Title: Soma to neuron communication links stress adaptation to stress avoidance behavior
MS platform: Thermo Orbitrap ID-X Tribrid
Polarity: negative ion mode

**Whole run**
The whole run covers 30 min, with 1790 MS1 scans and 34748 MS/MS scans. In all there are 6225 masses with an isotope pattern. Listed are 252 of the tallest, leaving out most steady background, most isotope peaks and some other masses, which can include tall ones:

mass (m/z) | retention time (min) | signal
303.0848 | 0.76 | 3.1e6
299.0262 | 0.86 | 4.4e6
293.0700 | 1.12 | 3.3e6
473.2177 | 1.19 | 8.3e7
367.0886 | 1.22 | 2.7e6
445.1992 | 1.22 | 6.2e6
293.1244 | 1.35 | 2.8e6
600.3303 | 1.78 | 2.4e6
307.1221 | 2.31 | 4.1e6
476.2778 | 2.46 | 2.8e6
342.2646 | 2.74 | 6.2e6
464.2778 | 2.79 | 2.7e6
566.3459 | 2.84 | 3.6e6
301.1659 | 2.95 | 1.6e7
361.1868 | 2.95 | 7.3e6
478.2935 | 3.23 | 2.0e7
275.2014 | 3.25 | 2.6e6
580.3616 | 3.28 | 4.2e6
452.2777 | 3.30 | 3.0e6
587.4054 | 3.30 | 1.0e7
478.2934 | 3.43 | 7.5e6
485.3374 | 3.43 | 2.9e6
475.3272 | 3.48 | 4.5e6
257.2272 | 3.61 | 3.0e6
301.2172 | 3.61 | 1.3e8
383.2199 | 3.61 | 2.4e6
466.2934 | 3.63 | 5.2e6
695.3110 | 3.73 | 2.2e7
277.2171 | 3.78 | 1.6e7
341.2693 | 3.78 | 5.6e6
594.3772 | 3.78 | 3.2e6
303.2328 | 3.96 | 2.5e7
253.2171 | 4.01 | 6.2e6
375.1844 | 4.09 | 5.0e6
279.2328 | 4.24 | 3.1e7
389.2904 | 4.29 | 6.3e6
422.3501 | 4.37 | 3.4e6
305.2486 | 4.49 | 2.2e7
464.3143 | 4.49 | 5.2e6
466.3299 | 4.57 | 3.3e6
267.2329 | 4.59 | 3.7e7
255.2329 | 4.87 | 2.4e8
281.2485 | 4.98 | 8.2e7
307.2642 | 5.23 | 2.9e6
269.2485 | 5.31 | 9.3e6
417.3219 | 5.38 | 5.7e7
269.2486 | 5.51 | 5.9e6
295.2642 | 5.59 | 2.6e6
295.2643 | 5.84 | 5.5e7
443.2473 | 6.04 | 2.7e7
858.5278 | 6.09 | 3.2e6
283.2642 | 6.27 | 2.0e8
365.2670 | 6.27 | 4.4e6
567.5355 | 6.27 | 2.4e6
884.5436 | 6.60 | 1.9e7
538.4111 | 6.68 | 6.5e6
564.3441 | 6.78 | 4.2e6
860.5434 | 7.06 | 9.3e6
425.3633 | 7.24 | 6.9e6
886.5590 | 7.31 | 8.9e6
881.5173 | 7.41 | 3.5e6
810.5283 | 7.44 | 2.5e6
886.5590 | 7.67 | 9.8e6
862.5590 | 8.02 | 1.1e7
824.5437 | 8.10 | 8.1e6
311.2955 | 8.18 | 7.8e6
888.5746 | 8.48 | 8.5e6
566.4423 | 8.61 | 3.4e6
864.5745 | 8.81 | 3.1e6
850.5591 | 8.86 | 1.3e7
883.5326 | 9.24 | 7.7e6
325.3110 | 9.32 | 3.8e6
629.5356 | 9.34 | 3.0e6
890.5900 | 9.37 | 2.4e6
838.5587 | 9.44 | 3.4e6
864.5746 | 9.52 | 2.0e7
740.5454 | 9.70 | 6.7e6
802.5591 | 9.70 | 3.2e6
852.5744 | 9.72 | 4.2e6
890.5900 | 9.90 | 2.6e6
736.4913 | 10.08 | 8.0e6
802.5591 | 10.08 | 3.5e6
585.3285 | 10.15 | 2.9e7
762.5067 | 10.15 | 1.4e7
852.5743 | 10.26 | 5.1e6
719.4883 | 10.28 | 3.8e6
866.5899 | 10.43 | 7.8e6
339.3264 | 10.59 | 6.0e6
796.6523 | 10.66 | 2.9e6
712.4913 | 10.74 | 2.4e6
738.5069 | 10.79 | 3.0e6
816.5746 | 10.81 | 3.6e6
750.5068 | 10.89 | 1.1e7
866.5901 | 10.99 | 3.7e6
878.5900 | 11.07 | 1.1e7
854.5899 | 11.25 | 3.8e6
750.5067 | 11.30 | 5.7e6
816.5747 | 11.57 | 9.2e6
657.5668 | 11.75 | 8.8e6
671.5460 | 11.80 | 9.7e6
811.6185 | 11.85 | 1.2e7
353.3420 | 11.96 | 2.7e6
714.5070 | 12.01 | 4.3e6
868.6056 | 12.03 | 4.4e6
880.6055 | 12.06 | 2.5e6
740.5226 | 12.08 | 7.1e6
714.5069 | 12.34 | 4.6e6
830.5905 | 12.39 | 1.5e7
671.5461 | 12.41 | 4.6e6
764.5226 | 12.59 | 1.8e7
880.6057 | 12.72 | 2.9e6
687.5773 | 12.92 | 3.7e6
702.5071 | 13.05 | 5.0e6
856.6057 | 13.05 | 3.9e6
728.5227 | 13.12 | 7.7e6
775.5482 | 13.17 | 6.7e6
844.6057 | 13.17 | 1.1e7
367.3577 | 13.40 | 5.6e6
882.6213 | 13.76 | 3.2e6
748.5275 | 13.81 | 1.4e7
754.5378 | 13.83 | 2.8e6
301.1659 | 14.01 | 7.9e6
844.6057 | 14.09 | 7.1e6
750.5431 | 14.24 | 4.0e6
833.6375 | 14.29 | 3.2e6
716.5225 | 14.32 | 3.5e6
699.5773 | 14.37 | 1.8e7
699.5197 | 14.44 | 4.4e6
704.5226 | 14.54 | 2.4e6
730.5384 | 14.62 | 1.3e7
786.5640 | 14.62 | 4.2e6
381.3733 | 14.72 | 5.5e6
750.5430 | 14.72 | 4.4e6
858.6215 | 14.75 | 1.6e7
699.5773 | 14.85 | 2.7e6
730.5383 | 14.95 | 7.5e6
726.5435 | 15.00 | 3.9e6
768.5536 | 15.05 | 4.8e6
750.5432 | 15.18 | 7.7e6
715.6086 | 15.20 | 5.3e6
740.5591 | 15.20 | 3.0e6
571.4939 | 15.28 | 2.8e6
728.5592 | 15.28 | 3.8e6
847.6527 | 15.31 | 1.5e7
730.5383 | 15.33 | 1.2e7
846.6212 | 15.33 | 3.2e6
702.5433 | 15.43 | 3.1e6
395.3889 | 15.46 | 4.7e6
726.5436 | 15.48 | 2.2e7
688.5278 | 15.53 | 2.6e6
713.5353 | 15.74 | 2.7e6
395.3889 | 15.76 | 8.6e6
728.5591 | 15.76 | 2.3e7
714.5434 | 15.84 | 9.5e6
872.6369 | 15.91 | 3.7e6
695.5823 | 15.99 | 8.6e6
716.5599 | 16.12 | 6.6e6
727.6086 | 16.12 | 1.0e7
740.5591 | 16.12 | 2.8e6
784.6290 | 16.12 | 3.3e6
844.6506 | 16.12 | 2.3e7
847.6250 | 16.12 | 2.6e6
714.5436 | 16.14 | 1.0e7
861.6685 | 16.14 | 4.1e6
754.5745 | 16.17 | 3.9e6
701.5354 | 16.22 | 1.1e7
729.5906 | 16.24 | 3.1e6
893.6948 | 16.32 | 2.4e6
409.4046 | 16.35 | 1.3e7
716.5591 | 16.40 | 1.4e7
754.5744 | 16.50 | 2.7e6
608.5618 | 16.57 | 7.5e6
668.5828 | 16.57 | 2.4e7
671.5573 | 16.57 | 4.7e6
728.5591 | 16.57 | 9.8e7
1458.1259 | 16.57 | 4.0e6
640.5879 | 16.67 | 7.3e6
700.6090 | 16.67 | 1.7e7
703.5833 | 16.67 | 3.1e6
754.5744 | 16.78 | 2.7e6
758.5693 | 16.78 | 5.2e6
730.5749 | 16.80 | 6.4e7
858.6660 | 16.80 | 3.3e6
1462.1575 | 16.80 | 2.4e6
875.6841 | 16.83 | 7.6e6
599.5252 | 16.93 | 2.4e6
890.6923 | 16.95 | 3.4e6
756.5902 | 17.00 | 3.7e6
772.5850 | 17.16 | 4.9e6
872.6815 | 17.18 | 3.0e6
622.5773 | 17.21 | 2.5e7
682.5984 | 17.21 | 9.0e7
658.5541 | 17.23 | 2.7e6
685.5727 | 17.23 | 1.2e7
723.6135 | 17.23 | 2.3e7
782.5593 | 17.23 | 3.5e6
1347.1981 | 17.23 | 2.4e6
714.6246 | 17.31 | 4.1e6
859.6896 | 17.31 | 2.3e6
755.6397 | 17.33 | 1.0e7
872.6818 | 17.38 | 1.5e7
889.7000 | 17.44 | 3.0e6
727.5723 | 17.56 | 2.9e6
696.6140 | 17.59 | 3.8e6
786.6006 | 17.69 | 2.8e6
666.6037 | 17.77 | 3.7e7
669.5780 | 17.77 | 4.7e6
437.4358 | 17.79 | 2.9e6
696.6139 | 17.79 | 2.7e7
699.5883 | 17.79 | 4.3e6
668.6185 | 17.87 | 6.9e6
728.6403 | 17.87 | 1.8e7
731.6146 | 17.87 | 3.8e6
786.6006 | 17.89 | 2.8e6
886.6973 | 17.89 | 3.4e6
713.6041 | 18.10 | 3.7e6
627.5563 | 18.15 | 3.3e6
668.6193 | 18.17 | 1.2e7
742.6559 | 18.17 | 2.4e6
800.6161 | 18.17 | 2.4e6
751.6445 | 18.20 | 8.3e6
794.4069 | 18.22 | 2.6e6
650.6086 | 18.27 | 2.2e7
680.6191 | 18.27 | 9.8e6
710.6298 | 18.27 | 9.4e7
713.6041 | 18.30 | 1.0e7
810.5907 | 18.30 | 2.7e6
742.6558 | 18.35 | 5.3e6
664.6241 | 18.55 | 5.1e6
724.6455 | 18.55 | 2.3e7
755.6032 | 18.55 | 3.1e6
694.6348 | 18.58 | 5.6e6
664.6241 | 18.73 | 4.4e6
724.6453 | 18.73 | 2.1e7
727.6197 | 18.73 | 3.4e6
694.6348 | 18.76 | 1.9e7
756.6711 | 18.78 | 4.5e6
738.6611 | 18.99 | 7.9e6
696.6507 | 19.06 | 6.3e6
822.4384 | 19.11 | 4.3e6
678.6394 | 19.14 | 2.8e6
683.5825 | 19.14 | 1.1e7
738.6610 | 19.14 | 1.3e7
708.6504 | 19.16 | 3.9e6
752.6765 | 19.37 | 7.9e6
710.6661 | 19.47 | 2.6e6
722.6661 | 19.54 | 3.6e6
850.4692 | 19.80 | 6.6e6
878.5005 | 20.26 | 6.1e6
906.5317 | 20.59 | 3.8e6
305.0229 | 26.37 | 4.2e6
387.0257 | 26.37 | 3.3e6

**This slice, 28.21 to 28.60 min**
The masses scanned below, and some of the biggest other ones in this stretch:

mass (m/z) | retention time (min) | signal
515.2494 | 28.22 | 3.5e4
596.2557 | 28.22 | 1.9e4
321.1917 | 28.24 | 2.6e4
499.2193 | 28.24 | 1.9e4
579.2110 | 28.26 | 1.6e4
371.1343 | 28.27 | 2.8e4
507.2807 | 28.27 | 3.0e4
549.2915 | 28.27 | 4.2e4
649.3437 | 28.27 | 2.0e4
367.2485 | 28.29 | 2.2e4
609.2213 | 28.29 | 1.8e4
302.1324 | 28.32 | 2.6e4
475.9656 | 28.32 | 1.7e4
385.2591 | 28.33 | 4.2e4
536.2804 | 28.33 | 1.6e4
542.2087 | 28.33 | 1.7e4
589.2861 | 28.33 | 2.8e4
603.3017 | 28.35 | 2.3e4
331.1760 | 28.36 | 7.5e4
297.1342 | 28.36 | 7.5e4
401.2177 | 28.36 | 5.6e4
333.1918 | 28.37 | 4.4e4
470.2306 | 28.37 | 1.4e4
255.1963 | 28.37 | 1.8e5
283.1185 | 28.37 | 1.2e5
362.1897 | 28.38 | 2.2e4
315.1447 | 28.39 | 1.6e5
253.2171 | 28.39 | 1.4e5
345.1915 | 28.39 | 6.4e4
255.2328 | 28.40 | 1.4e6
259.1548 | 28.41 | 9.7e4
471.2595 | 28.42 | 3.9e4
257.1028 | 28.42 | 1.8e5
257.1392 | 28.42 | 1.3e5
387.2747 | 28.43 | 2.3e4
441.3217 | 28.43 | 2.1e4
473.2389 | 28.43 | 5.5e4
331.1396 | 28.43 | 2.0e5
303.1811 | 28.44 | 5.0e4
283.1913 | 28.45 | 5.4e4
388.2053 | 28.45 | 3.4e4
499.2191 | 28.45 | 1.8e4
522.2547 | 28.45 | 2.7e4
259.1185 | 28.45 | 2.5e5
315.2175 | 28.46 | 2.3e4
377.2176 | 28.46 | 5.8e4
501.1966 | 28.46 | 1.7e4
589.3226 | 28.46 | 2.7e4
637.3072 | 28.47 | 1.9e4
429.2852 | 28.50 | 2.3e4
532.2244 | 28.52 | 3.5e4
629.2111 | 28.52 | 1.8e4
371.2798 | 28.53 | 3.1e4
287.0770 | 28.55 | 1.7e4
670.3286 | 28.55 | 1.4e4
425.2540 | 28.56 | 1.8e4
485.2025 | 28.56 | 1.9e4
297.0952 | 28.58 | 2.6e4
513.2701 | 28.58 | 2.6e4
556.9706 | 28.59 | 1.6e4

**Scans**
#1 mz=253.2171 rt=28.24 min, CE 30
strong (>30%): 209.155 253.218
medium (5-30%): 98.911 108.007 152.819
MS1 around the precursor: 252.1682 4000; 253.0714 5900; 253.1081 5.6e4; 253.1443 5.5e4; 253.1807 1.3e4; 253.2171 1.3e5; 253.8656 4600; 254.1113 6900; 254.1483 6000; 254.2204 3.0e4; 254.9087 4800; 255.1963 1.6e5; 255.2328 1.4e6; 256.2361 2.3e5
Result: C16H29O2-; most likely C16H30O2 as [M-H]-. No structure assigned.
Peak formulas, by exact mass: 209.155: C13H21O2- (loss of C3H8); 253.218: C16H29O2- (precursor)

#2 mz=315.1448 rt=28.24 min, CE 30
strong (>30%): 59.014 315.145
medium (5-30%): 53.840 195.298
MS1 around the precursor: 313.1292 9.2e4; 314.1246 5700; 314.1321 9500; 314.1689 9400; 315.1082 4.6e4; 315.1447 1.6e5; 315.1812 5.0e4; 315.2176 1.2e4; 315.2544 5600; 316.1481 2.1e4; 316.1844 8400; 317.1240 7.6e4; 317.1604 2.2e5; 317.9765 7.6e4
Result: Best ion formula, uncertain: C15H23O7-. A better scan would help confirm this.
Peak formulas, by exact mass: 59.014: C2H3O2-; 315.145: C15H23O7- (precursor)

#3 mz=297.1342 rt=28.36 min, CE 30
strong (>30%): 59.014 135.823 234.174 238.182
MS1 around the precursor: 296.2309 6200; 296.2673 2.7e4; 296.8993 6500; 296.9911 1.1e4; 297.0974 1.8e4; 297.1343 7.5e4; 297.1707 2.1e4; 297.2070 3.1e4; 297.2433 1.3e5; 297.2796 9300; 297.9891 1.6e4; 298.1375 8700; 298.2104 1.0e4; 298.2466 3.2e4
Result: Best ion formula, uncertain: C15H21O6-. This ion alone may not settle the call. The spectrum may be mixed.

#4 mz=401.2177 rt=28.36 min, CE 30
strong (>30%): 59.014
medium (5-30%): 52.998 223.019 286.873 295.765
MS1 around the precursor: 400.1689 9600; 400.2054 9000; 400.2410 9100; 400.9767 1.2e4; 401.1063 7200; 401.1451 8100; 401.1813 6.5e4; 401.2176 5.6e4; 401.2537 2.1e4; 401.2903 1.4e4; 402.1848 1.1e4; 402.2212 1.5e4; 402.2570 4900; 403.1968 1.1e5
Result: Best ion formula, uncertain: C20H33O8-. Much of the strong signal is not assigned to this ion. The spectrum may be mixed.

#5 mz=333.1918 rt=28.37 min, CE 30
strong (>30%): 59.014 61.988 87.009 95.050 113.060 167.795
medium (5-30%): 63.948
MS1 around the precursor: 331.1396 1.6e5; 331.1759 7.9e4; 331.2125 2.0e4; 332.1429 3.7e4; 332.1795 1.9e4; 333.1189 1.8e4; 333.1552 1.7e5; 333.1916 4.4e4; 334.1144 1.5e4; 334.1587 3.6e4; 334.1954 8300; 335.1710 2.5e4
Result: Ion formula C16H29O7-; adduct and structure open. A better scan would help confirm this. The spectrum may be mixed.
Peak formulas, by exact mass: 59.014: C2H3O2-; 87.009: C3H3O3-; 95.050: C6H7O-; 113.060: C6H9O2-

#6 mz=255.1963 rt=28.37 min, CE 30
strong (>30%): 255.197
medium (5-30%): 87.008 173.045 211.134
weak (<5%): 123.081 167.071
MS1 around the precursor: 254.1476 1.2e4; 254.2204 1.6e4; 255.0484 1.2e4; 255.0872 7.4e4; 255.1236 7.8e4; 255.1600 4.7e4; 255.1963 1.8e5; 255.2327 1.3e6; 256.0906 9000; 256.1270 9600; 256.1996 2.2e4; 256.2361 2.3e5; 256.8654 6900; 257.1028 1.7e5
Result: Best ion formula, uncertain: C15H27O3-. The spectrum may be mixed.
Peak formulas, by exact mass: 87.008: C3H3O3-; 123.081: C8H11O-; 211.134: C12H19O3- (loss of C3H8); 255.197: C15H27O3- (precursor)

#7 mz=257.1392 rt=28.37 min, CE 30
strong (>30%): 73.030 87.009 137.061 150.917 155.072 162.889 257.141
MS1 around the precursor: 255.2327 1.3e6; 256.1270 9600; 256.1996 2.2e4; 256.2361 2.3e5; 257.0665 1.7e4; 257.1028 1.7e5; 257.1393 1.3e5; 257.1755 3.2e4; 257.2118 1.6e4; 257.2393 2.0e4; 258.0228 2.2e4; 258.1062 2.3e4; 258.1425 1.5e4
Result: Best ion formula, uncertain: C13H21O5-. The spectrum may be mixed.
Peak formulas, by exact mass: 73.030: C3H5O2-; 87.009: C3H3O3-; 137.061: C8H9O2-; 155.072: C8H11O3-; 257.141: C13H21O5- (precursor)

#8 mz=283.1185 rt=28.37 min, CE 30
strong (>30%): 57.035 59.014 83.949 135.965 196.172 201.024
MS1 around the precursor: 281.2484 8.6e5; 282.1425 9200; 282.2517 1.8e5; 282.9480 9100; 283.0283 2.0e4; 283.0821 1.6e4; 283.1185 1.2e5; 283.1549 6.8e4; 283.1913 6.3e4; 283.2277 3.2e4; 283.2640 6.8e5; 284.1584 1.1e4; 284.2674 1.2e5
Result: Best ion formula, uncertain: C14H19O6-. A better scan would help confirm this. The spectrum may be mixed.

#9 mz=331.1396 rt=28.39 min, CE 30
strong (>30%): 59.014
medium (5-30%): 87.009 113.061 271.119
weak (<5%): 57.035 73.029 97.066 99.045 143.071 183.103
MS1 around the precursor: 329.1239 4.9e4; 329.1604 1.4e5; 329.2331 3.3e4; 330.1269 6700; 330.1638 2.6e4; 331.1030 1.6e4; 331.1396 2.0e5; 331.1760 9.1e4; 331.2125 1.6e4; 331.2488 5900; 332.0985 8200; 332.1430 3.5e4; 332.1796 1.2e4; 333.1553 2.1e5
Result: Ion formula C15H23O8-; adduct and structure open.
Peak formulas, by exact mass: 57.035: C3H5O-; 59.014: C2H3O2-; 87.009: C3H3O3-; 99.045: C5H7O2-; 113.061: C6H9O2-; 271.119: C13H19O6- (loss of C2H4O2)

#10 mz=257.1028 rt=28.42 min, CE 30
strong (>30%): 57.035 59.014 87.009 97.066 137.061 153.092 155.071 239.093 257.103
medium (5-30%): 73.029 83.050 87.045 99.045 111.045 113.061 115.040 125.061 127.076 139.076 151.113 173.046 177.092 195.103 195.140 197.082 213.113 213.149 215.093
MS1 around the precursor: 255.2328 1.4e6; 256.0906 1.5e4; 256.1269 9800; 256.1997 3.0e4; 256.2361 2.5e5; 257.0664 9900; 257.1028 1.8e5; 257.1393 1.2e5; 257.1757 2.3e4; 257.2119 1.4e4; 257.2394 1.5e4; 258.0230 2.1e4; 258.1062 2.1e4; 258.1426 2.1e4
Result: Ion formula C12H17O6-; adduct and structure open.
Peak formulas, by exact mass: 57.035: C3H5O-; 59.014: C2H3O2-; 73.029: C3H5O2-; 83.050: C5H7O-; 87.009: C3H3O3-; 87.045: C4H7O2-; 97.066: C6H9O-; 99.045: C5H7O2-; 111.045: C6H7O2-; 113.061: C6H9O2-; 115.040: C5H7O3-; 125.061: C7H9O2-; 127.076: C7H11O2-; 137.061: C8H9O2-; 139.076: C8H11O2-; 151.113: C10H15O-; 153.092: C9H13O2-; 155.071: C8H11O3-; 173.046: C7H9O5- (loss of C5H8O); 177.092: C11H13O2- (loss of CH4O4); 195.103: C11H15O3- (loss of CH2O3); 197.082: C10H13O4- (loss of C2H4O2); 213.113: C11H17O4- (loss of CO2); 215.093: C10H15O5- (loss of C2H2O); 239.093: C12H15O5- (loss of H2O); 257.103: C12H17O6- (precursor)

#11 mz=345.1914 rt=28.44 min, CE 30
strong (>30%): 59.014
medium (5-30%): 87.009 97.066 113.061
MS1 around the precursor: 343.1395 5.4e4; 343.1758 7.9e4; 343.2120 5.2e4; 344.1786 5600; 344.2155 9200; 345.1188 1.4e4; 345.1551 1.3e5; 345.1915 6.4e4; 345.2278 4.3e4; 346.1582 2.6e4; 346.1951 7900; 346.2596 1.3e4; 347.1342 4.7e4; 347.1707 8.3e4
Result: Ion formula C17H29O7-; adduct and structure open.
Peak formulas, by exact mass: 59.014: C2H3O2-; 87.009: C3H3O3-; 97.066: C6H9O-; 113.061: C6H9O2-

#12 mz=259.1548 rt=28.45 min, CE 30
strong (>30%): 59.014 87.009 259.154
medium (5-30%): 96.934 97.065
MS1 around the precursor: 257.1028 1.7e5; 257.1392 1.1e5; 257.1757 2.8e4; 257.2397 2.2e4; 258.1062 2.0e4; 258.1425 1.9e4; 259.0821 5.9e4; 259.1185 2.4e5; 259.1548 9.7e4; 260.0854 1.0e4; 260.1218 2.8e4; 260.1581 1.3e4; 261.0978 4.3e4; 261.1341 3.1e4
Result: Ion formula C13H23O5-; adduct and structure open.
Peak formulas, by exact mass: 59.014: C2H3O2-; 87.009: C3H3O3-; 97.065: C6H9O-; 259.154: C13H23O5- (precursor)

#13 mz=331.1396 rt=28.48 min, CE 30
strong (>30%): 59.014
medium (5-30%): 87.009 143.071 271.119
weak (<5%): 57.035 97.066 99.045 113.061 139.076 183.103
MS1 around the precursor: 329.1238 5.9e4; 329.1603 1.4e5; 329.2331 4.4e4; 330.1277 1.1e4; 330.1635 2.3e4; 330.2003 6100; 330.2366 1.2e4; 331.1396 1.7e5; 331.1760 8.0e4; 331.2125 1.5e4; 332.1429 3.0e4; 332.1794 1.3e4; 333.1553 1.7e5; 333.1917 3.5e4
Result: Ion formula C15H23O8-; adduct and structure open.
Peak formulas, by exact mass: 59.014: C2H3O2-; 87.009: C3H3O3-; 99.045: C5H7O2-; 113.061: C6H9O2-; 143.071: C7H11O3-; 271.119: C13H19O6- (loss of C2H4O2)

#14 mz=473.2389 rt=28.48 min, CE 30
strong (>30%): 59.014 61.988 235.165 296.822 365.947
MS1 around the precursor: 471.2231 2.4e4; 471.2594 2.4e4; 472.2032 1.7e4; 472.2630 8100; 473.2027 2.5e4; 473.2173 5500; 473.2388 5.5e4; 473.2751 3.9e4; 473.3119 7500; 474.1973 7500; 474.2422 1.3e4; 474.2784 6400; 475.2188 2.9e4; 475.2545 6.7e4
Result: Best ion formula, uncertain: C23H37O10-. A better scan would help confirm this. Much of the strong signal is not assigned to this ion. The spectrum may be mixed.

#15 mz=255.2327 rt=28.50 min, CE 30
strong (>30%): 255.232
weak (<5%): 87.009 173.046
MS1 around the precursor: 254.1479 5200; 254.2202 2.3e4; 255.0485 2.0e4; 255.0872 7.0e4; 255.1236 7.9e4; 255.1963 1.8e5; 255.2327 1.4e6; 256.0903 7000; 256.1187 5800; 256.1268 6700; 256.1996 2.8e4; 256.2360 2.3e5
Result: Ion formula C16H31O2-; adduct and structure open. A better scan would help confirm this.

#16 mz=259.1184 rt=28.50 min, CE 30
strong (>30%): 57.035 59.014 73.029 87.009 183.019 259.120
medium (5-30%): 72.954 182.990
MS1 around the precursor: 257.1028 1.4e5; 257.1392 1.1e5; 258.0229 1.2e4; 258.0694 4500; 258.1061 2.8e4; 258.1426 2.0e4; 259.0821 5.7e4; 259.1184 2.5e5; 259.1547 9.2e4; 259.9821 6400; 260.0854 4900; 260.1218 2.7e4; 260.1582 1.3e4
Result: Ion formula C12H19O6-; adduct and structure open.
Peak formulas, by exact mass: 57.035: C3H5O-; 59.014: C2H3O2-; 73.029: C3H5O2-; 87.009: C3H3O3-; 259.120: C12H19O6- (precursor)

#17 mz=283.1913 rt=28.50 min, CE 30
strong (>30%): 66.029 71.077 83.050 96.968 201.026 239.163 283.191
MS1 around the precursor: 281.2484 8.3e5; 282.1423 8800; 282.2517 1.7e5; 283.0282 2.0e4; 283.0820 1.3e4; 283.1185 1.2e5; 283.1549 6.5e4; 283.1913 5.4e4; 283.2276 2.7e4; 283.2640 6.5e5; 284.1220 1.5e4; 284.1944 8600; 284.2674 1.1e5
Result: Ion formula C16H27O4-; adduct and structure open. A better scan would help confirm this. The spectrum may be mixed.

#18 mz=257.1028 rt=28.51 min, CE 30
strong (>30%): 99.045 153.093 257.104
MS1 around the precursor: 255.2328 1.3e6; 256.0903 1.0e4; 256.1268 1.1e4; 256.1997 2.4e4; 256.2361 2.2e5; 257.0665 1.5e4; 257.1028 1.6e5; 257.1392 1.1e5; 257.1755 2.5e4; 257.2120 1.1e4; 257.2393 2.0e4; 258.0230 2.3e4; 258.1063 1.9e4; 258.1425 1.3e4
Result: C12H17O6-; most likely C12H18O6 as [M-H]-. No structure assigned. A better scan would help confirm this. The spectrum may be mixed.
Peak formulas, by exact mass: 99.045: C5H7O2-; 153.093: C9H13O2-; 257.104: C12H17O6- (precursor)

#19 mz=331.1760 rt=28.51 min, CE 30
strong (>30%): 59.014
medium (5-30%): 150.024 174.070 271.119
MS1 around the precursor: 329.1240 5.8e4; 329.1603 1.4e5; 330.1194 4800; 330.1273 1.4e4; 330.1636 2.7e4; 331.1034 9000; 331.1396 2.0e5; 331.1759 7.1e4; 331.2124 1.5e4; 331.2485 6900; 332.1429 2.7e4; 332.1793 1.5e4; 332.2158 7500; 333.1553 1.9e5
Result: Ion formula C16H27O7-; adduct and structure open. A better scan would help confirm this. The spectrum may be mixed.
Peak formulas, by exact mass: 59.014: C2H3O2-; 271.119: C13H19O6- (loss of C3H8O)

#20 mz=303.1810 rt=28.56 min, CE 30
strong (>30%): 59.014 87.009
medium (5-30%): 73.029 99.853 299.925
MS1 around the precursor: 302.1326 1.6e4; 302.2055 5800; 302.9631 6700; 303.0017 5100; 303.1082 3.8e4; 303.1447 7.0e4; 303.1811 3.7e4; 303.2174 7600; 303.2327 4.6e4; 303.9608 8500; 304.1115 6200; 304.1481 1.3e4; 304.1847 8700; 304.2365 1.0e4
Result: Ion formula C15H27O6-; adduct and structure open.
Peak formulas, by exact mass: 59.014: C2H3O2-; 73.029: C3H5O2-; 87.009: C3H3O3-

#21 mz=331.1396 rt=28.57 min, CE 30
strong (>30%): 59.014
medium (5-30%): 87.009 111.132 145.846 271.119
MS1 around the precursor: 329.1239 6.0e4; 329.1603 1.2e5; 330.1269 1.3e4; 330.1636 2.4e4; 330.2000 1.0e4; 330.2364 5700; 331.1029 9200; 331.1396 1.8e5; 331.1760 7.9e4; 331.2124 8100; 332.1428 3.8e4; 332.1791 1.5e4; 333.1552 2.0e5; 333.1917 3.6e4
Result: Ion formula C15H23O8-; adduct and structure open.
Peak formulas, by exact mass: 59.014: C2H3O2-; 87.009: C3H3O3-; 271.119: C13H19O6- (loss of C2H4O2)

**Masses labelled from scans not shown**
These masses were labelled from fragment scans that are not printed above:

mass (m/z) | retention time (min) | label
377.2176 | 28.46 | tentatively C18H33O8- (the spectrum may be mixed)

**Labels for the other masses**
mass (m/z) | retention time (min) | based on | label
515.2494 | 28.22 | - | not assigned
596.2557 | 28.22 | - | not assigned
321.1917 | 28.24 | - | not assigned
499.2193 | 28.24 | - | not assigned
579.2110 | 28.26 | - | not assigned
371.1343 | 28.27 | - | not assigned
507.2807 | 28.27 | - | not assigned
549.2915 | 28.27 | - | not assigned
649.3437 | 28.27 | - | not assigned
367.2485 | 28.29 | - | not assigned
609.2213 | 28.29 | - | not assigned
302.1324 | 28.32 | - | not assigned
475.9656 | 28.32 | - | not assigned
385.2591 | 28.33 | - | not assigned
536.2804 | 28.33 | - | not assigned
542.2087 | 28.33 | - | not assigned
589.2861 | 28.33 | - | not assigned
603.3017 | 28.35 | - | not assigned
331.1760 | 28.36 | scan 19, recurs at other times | probably C16H27O7- (the spectrum may be mixed) (perhaps background, or a peak's tail)
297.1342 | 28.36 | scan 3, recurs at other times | tentatively C15H21O6- (the spectrum may be mixed) (perhaps background, or a peak's tail)
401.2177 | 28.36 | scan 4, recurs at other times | tentatively C20H33O8- (the spectrum may be mixed) (perhaps background, or a peak's tail)
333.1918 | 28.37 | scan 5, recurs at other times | probably C16H29O7- (the spectrum may be mixed) (perhaps background, or a peak's tail)
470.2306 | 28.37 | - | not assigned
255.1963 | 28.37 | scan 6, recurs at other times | tentatively C15H27O3- (the spectrum may be mixed) (perhaps background, or a peak's tail)
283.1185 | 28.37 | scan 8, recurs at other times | tentatively C14H19O6- (the spectrum may be mixed) (perhaps background, or a peak's tail)
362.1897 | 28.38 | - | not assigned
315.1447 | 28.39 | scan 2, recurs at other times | tentatively C15H23O7- (perhaps background, or a peak's tail)
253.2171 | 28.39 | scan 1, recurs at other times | probably C16H30O2 [M-H]- (perhaps background, or a peak's tail)
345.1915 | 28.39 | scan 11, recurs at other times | C17H29O7- (perhaps background, or a peak's tail)
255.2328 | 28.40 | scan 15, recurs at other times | probably C16H31O2- (perhaps background, or a peak's tail)
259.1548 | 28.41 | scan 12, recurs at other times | C13H23O5- (perhaps background, or a peak's tail)
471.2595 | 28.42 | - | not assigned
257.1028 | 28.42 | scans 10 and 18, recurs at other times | probably C12H18O6 [M-H]- (the spectrum may be mixed) (perhaps background, or a peak's tail)
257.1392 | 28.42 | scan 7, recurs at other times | tentatively C13H21O5- (the spectrum may be mixed) (perhaps background, or a peak's tail)
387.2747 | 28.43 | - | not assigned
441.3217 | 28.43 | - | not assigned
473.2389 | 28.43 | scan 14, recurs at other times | tentatively C23H37O10- (the spectrum may be mixed) (perhaps background, or a peak's tail)
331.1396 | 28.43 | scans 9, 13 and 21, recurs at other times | C15H23O8- (perhaps background, or a peak's tail)
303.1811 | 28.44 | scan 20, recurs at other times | C15H27O6- (perhaps background, or a peak's tail)
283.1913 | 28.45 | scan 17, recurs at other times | probably C16H27O4- (the spectrum may be mixed) (perhaps background, or a peak's tail)
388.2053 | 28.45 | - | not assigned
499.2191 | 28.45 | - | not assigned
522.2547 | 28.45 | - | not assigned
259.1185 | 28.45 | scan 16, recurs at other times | C12H19O6- (perhaps background, or a peak's tail)
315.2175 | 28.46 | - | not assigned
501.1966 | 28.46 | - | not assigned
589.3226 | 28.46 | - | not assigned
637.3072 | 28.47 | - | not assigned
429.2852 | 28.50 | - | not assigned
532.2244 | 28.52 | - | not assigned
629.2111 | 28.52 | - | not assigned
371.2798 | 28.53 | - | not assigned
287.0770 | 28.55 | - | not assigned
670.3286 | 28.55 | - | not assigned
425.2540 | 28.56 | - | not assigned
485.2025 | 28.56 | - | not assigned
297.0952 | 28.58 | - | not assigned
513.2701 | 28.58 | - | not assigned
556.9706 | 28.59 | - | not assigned